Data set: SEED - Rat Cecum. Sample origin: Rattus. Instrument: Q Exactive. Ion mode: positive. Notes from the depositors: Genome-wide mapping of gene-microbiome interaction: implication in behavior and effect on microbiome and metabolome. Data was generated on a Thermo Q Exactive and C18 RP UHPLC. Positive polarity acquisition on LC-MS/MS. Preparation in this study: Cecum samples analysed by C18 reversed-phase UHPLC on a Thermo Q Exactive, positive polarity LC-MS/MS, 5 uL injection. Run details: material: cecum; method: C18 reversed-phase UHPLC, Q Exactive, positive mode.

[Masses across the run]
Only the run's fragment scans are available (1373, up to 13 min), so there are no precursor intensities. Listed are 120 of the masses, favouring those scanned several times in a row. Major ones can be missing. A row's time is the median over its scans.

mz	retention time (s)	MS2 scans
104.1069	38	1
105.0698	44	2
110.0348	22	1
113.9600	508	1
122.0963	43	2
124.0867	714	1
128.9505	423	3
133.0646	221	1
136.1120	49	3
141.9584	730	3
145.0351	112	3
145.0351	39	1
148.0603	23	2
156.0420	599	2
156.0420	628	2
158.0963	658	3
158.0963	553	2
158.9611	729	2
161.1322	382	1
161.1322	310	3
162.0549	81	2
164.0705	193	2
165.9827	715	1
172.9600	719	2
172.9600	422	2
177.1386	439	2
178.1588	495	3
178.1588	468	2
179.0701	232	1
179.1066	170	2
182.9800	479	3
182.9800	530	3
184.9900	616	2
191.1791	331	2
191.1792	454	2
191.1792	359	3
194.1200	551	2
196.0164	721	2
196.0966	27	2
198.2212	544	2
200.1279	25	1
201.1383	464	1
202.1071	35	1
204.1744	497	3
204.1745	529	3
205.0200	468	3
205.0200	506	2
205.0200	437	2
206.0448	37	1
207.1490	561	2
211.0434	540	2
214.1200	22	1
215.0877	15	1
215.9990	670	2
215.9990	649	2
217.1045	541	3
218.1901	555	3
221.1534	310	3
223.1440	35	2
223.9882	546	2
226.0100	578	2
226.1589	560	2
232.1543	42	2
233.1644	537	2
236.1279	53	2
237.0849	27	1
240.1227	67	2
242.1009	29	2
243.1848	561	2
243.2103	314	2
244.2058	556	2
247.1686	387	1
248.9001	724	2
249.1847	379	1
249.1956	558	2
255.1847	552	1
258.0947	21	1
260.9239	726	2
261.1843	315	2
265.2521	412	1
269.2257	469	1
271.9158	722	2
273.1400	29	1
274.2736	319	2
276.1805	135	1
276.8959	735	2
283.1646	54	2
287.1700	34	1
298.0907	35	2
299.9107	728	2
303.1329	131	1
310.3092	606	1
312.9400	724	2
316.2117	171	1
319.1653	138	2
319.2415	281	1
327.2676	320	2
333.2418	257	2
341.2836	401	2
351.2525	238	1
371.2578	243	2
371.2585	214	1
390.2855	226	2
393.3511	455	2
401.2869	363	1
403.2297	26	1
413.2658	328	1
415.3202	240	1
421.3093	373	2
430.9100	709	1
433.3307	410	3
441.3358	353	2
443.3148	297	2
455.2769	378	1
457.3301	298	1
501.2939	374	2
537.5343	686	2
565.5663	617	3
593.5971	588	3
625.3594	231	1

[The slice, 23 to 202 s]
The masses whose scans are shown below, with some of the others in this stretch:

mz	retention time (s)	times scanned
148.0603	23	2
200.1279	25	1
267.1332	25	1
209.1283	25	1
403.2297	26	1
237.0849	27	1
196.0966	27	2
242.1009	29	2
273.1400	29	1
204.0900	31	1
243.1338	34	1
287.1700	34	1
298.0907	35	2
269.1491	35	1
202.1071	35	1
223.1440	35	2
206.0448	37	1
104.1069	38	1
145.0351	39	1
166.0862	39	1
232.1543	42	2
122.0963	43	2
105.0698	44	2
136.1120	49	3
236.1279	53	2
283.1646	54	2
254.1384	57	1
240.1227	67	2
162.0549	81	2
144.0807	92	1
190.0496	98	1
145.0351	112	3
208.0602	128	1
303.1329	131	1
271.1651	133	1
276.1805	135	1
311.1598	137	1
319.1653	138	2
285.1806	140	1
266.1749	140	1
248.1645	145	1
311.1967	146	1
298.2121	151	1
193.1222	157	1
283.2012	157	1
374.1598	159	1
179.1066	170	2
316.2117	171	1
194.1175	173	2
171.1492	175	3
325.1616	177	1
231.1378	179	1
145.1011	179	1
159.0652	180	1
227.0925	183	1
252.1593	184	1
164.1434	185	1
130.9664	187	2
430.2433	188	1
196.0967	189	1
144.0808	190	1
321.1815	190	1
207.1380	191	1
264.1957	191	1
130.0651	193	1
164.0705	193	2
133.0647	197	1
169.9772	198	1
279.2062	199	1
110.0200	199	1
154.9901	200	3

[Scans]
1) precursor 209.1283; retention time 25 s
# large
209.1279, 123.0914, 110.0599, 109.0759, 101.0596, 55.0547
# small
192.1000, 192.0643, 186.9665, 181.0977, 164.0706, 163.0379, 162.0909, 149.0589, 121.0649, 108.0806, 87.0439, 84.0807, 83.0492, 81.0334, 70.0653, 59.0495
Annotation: Ion formula probably C11H17N2O2+.
Annotated peaks: 55.0547 C4H7+ (loss of C7H10N2O2) | 59.0495 C3H7O+ (loss of C8H10N2O) | 70.0653 C4H8N+ (loss of C7H9NO2) | 83.0492 C5H7O+ (loss of C6H10N2O) | 84.0807 C5H10N+ (loss of C6H7NO2) | 87.0439 C4H7O2+ (loss of C7H10N2) | 101.0596 C5H9O2+ (loss of C6H8N2) | 108.0806 C7H10N+ (loss of C4H7NO2) | 109.0759 C6H9N2+ (loss of C5H8O2) | 110.0599 C6H8NO+ (loss of C5H9NO) | 121.0649 C8H9O+ (loss of C3H8N2O) | 123.0914 C7H11N2+ (loss of C4H6O2) | 162.0909 C10H12NO+ (loss of CH5NO) | 164.0706 C9H10NO2+ (loss of C2H7N) | 181.0977 C9H13N2O2+ (loss of C2H4) | 209.1279 precursor

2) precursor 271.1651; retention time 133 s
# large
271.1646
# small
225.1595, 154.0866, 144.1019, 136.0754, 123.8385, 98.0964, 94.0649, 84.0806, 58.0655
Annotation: Ion formula probably C13H23N2O4+.
Annotated peaks: 58.0655 C3H8N+ | 84.0806 C5H10N+ (loss of C8H13NO4) | 94.0649 C6H8N+ (loss of C7H15NO4) | 98.0964 C6H12N+ (loss of C7H11NO4) | 136.0754 C8H10NO+ (loss of C5H13NO3) | 144.1019 C7H14NO2+ (loss of C6H9NO2) | 154.0866 C8H12NO2+ (loss of C5H11NO2) | 225.1595 C12H21N2O2+ (loss of CH2O2) | 271.1646 precursor

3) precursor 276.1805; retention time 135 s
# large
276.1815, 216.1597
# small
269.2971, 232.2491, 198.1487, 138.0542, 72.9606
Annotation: C13H26NO5+; most likely C13H25NO5 as [M+H]+. No structure assigned.
Annotated peaks: 138.0542 C7H8NO2+ | 198.1487 C11H20NO2+ (loss of C2H6O3) | 216.1597 C11H22NO3+ (loss of C2H4O2) | 276.1815 precursor

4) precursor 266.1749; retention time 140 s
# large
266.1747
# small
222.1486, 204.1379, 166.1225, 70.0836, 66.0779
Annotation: Composition C15H24NO3+; not identified further.
Chance of each structure for C15H23NO3 [M+H]+: O=C1CCCC2CC3(CCC24CCCN14)OCCO3: 0.12 | none of these: 0.88
Annotated peaks: 166.1225 C10H16NO+ (loss of C5H8O2) | 204.1379 C13H18NO+ (loss of C2H6O2) | 222.1486 C13H20NO2+ (loss of C2H4O) | 266.1747 precursor

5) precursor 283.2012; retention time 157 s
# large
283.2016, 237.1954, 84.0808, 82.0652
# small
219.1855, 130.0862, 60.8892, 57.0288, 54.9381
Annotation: Composition C15H27N2O3+; not identified further. Likely class: Carboxylic acids and derivatives.
Annotated peaks: 82.0652 C5H8N+ | 84.0808 C5H10N+ (loss of C10H17NO3) | 130.0862 C6H12NO2+ (loss of C9H15NO) | 219.1855 C14H23N2+ (loss of CH2O2 + H2O) | 237.1954 C14H25N2O+ (loss of CH2O2) | 283.2016 precursor

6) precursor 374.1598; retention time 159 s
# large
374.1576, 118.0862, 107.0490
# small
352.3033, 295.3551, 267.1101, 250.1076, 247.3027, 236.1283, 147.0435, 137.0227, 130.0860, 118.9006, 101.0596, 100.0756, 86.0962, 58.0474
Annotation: Ion formula probably C20H24NO6+.
Chance of each structure for C20H23NO6 [M+H]+: O=C(O)CCCCNC(Cc1ccc(O)cc1)C(=O)c1ccc(O)cc1O (in silico): 0.12 | none of these: 0.88
Annotated peaks: 86.0962 C5H12N+ | 100.0756 C5H10NO+ | 101.0596 C5H9O2+ | 107.0490 C7H7O+ | 118.0862 C5H12NO2+ | 130.0860 C6H12NO2+ | 137.0227 C7H5O3+ | 147.0435 C9H7O2+ | 236.1283 C13H18NO3+ (loss of C7H6O3) | 250.1076 C13H16NO4+ (loss of C7H8O2) | 267.1101 C13H17NO5+• | 374.1576 precursor

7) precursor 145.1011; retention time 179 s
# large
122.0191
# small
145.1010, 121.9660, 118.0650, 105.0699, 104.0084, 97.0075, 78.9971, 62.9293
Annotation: Ion formula probably C11H13+. May be an in-source fragment. Some main peaks are unassigned, so the spectrum may be mixed.

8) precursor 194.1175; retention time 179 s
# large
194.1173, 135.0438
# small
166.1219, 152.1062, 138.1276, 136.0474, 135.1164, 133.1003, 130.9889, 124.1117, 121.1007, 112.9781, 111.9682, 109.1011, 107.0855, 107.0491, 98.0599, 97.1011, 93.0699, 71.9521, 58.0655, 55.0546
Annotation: C11H16NO2+; most likely C11H16NO2 as [M]+. No structure assigned.
Chance of each structure for C11H16NO2 [M]+: (4-carboxyphenyl)methyl-trimethylazanium, C[N+](C)(C)Cc1ccc(C(=O)O)cc1: 0.48 | (3-carboxyphenyl)methyl-trimethylazanium, C[N+](C)(C)Cc1cccc(C(=O)O)c1: 0.03 | none of these: 0.49
Annotated peaks: 55.0546 C4H7+ (loss of C7H9NO2) | 58.0655 C3H8N+ (loss of C8H8O2) | 93.0699 C7H9+ (loss of C4H7NO2) | 97.1011 C7H13+ (loss of C4H3NO2) | 107.0491 C7H7O+ (loss of C4H9NO) | 107.0855 C8H11+ (loss of C3H5NO2) | 121.1007 C9H13+ (loss of C2H3NO2) | 124.1117 C8H14N+ (loss of C3H2O2) | 135.0438 C8H7O2+ (loss of C3H9N) | 138.1276 C9H16N+ (loss of C2O2) | 152.1062 C9H14NO+ (loss of C2H2O) | 166.1219 C10H16NO+ (loss of CO) | 194.1173 precursor

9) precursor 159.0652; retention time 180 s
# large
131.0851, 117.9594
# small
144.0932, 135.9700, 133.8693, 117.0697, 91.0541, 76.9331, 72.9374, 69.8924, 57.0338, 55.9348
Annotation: Ion formula probably C7H11O4+. A better scan would help confirm this.

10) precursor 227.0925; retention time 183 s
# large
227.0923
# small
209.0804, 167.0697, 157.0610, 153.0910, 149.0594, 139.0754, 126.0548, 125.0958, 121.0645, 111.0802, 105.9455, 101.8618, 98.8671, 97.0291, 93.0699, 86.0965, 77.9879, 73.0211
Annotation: Mass differences fit C2H2O3 to 153.0910. Fragments with one fitting formula: 153.0910 C9H13O2+, 139.0754 C8H11O2+, 125.0958 C8H13O+, 121.0645 C8H9O+, 111.0802 C7H11O+, 93.0699 C7H9+, 86.0965 C5H12N+. Possible markers: 86.0965 (leucine or isoleucine immonium).

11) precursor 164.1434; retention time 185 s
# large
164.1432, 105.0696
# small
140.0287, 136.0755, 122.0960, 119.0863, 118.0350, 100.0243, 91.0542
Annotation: C11H18N+; most likely C11H17N as [M+H]+. No structure assigned. A better scan would help confirm this.
Chance of each structure for C11H17N [M+H]+: N-(2-phenylethyl)propan-2-amine, CC(C)NCCc1ccccc1: 0.19 | none of these: 0.81
Annotated peaks: 91.0542 C7H7+ (loss of C4H11N) | 105.0696 C8H9+ (loss of C3H9N) | 119.0863 C9H11+ (loss of C2H7N) | 122.0960 C8H12N+ (loss of C3H6) | 164.1432 precursor

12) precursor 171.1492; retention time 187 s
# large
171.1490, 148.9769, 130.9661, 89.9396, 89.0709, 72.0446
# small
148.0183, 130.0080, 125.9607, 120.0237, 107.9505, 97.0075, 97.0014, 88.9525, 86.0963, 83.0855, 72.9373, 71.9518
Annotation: Ion formula probably C9H19N2O+. Some main peaks are unassigned, so the spectrum may be mixed.

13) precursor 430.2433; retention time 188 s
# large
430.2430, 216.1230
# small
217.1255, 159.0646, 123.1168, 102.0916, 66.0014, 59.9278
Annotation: Likely COC(=O)CCC(=O)OCCN1C(C)(C)CC(OC(=O)CCC(=O)OC)CC1(C)C (C21H35NO8, [M+H]+). Likely class: Carboxylic acids and derivatives.
Chance of each structure for C21H35NO8 [M+H]+: COC(=O)CCC(=O)OCCN1C(C)(C)CC(OC(=O)CCC(=O)OC)CC1(C)C: 0.76 | none of these: 0.24
Annotated peaks: 102.0916 C5H12NO+ | 123.1168 C9H15+ | 159.0646 C7H11O4+ from *CCOC(=O)CCC(=O)OC | 216.1230 C10H18NO4+ | 430.2430 precursor

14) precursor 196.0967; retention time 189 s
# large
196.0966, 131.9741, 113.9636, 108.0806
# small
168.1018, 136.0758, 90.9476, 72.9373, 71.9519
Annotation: Ion formula probably C10H14NO3+. Some main peaks are unassigned, so the spectrum may be mixed.

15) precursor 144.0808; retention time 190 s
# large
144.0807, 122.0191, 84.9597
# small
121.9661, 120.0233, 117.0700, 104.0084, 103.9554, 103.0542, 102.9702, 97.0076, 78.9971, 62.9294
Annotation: Composition C10H10N+; not identified further. This ion alone may not settle the call. Some main peaks are unassigned, so the spectrum may be mixed.

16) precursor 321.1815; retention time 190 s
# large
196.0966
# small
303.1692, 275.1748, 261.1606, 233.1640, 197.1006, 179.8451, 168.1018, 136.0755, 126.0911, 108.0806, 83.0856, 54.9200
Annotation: Ion formula probably C17H25N2O4+.
Annotated peaks: 83.0856 C6H11+ | 108.0806 C7H10N+ | 126.0911 C7H12NO+ (loss of C10H13NO3) | 136.0755 C8H10NO+ (loss of C9H15NO3) | 168.1018 C9H14NO2+ (loss of C8H11NO2) | 196.0966 C10H14NO3+ (loss of C7H11NO) | 233.1640 C14H21N2O+ (loss of C3H4O3) | 275.1748 C16H23N2O2+ (loss of CH2O2) | 303.1692 C17H23N2O3+ (loss of H2O)

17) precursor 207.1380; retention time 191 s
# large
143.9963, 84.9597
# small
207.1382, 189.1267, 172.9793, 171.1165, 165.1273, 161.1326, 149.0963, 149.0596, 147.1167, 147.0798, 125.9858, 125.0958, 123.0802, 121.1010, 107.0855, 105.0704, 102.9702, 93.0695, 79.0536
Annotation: Composition C13H19O2+; not identified further. A better scan would help confirm this. Some main peaks are unassigned, so the spectrum may be mixed.

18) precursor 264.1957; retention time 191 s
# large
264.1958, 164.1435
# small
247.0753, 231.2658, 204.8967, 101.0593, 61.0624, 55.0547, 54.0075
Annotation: Composition C16H26NO2+; not identified further.
Annotated peaks: 55.0547 C4H7+ | 101.0593 C5H9O2+ (loss of C11H17N) | 164.1435 C11H18N+ (loss of C5H8O2) | 264.1958 precursor

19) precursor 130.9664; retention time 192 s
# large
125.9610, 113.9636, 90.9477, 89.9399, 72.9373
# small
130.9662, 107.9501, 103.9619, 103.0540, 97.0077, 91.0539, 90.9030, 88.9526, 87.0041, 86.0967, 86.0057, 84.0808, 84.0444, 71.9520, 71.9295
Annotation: Likely inorganic or metal-containing ion.

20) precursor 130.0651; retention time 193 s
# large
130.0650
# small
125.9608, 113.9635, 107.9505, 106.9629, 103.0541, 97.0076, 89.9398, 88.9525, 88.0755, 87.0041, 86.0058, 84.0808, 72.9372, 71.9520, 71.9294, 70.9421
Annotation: Composition C9H8N+; not identified further. May be an in-source fragment.

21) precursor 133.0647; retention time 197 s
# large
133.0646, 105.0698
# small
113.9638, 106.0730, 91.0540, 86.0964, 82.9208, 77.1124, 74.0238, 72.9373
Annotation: Mass differences fit CO to 105.0698, C2H2O to 91.0540. Fragments with one fitting formula: 105.0698 C8H9+, 91.0540 C7H7+, 86.0964 C5H12N+. Possible markers: 91.0540 (benzyl or tropylium), 86.0964 (leucine or isoleucine immonium).

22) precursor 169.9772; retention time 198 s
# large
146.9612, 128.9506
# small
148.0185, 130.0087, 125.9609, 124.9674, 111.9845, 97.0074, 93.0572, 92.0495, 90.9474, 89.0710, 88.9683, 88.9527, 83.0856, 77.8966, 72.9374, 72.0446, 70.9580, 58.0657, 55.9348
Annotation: Likely inorganic or metal-containing ion.

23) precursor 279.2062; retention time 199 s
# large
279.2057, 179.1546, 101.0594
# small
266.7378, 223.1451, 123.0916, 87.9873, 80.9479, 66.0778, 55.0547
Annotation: Ion formula probably C16H27N2O2+.
Annotated peaks: 55.0547 C4H7+ | 101.0594 C5H9O2+ (loss of C11H18N2) | 123.0916 C7H11N2+ (loss of C9H16O2) | 179.1546 C11H19N2+ (loss of C5H8O2) | 279.2057 precursor

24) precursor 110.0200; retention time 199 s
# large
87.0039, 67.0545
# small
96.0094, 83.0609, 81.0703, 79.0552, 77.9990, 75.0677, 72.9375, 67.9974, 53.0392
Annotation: Likely inorganic or metal-containing ion. A better scan would help confirm this.

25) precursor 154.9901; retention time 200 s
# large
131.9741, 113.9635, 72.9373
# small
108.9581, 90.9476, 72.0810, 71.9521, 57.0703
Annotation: Likely inorganic or metal-containing ion.

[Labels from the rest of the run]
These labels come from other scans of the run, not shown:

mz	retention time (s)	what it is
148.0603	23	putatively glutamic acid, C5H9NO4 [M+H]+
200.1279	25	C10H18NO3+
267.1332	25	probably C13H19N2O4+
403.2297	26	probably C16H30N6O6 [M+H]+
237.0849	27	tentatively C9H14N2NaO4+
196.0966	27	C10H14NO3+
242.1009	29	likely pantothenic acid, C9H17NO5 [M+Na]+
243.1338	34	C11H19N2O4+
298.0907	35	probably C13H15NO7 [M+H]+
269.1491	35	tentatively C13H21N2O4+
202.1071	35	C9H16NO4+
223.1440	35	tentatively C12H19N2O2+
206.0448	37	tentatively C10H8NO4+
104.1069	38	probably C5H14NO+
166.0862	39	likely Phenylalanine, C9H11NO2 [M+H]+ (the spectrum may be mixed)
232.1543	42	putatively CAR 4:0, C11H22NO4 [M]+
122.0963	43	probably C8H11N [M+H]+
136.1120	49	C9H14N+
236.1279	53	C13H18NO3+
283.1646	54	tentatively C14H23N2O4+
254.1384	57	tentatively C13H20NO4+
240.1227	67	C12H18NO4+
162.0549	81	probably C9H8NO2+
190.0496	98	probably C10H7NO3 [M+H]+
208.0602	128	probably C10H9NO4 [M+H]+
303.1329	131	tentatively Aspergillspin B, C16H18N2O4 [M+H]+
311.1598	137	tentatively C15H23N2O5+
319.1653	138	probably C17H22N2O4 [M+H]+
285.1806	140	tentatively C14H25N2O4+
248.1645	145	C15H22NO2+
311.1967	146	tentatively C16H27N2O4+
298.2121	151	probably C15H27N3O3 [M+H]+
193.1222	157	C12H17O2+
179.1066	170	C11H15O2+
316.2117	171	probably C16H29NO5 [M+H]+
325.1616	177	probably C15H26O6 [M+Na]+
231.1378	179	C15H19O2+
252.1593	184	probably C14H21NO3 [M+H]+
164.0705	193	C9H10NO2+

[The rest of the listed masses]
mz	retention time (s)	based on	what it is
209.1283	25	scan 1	tentatively C11H17N2O2+
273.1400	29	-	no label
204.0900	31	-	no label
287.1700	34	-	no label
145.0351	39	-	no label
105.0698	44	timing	probably [M+H-NH3]+ of the molecule that gives 122.0963 (C8H11N)
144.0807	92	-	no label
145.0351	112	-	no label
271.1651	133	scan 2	tentatively C13H23N2O4+
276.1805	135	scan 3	probably C13H25NO5 [M+H]+
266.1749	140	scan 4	C15H24NO3+
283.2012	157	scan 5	C15H27N2O3+
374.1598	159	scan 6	tentatively C20H24NO6+
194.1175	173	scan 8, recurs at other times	probably C11H16NO2 [M]+ (perhaps background, or a peak's tail)
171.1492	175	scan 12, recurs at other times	tentatively C9H19N2O+ (the spectrum may be mixed) (perhaps background, or a peak's tail)
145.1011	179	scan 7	tentatively C11H13+ (the spectrum may be mixed)
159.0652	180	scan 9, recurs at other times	tentatively C7H11O4+ (perhaps background, or a peak's tail)
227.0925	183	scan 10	no label
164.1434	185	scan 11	probably C11H17N [M+H]+
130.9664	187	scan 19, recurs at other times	probably an inorganic or metal-containing ion (perhaps background, or a peak's tail)
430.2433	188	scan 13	likely COC(=O)CCC(=O)OCCN1C(C)(C)CC(OC(=O)CCC(=O)OC)CC1(C)C, C21H35NO8 [M+H]+, usually a lab contaminant
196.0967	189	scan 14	tentatively C10H14NO3+ (the spectrum may be mixed)
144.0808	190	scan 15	probably C10H10N+ (the spectrum may be mixed)
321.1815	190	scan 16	tentatively C17H25N2O4+
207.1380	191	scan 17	probably C13H19O2+ (the spectrum may be mixed)
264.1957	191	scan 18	C16H26NO2+
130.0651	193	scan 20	probably C9H8N+
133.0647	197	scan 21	no label
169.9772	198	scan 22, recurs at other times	probably an inorganic or metal-containing ion (perhaps background, or a peak's tail)
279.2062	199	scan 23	tentatively C16H27N2O2+
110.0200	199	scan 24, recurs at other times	probably an inorganic or metal-containing ion (perhaps background, or a peak's tail)
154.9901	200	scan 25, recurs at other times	probably an inorganic or metal-containing ion (perhaps background, or a peak's tail)

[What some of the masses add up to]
- At 43 s, 2 masses probably come from one molecule, C8H11N: 122.0963 [M+H]+ and 105.0698 [M+H-NH3]+.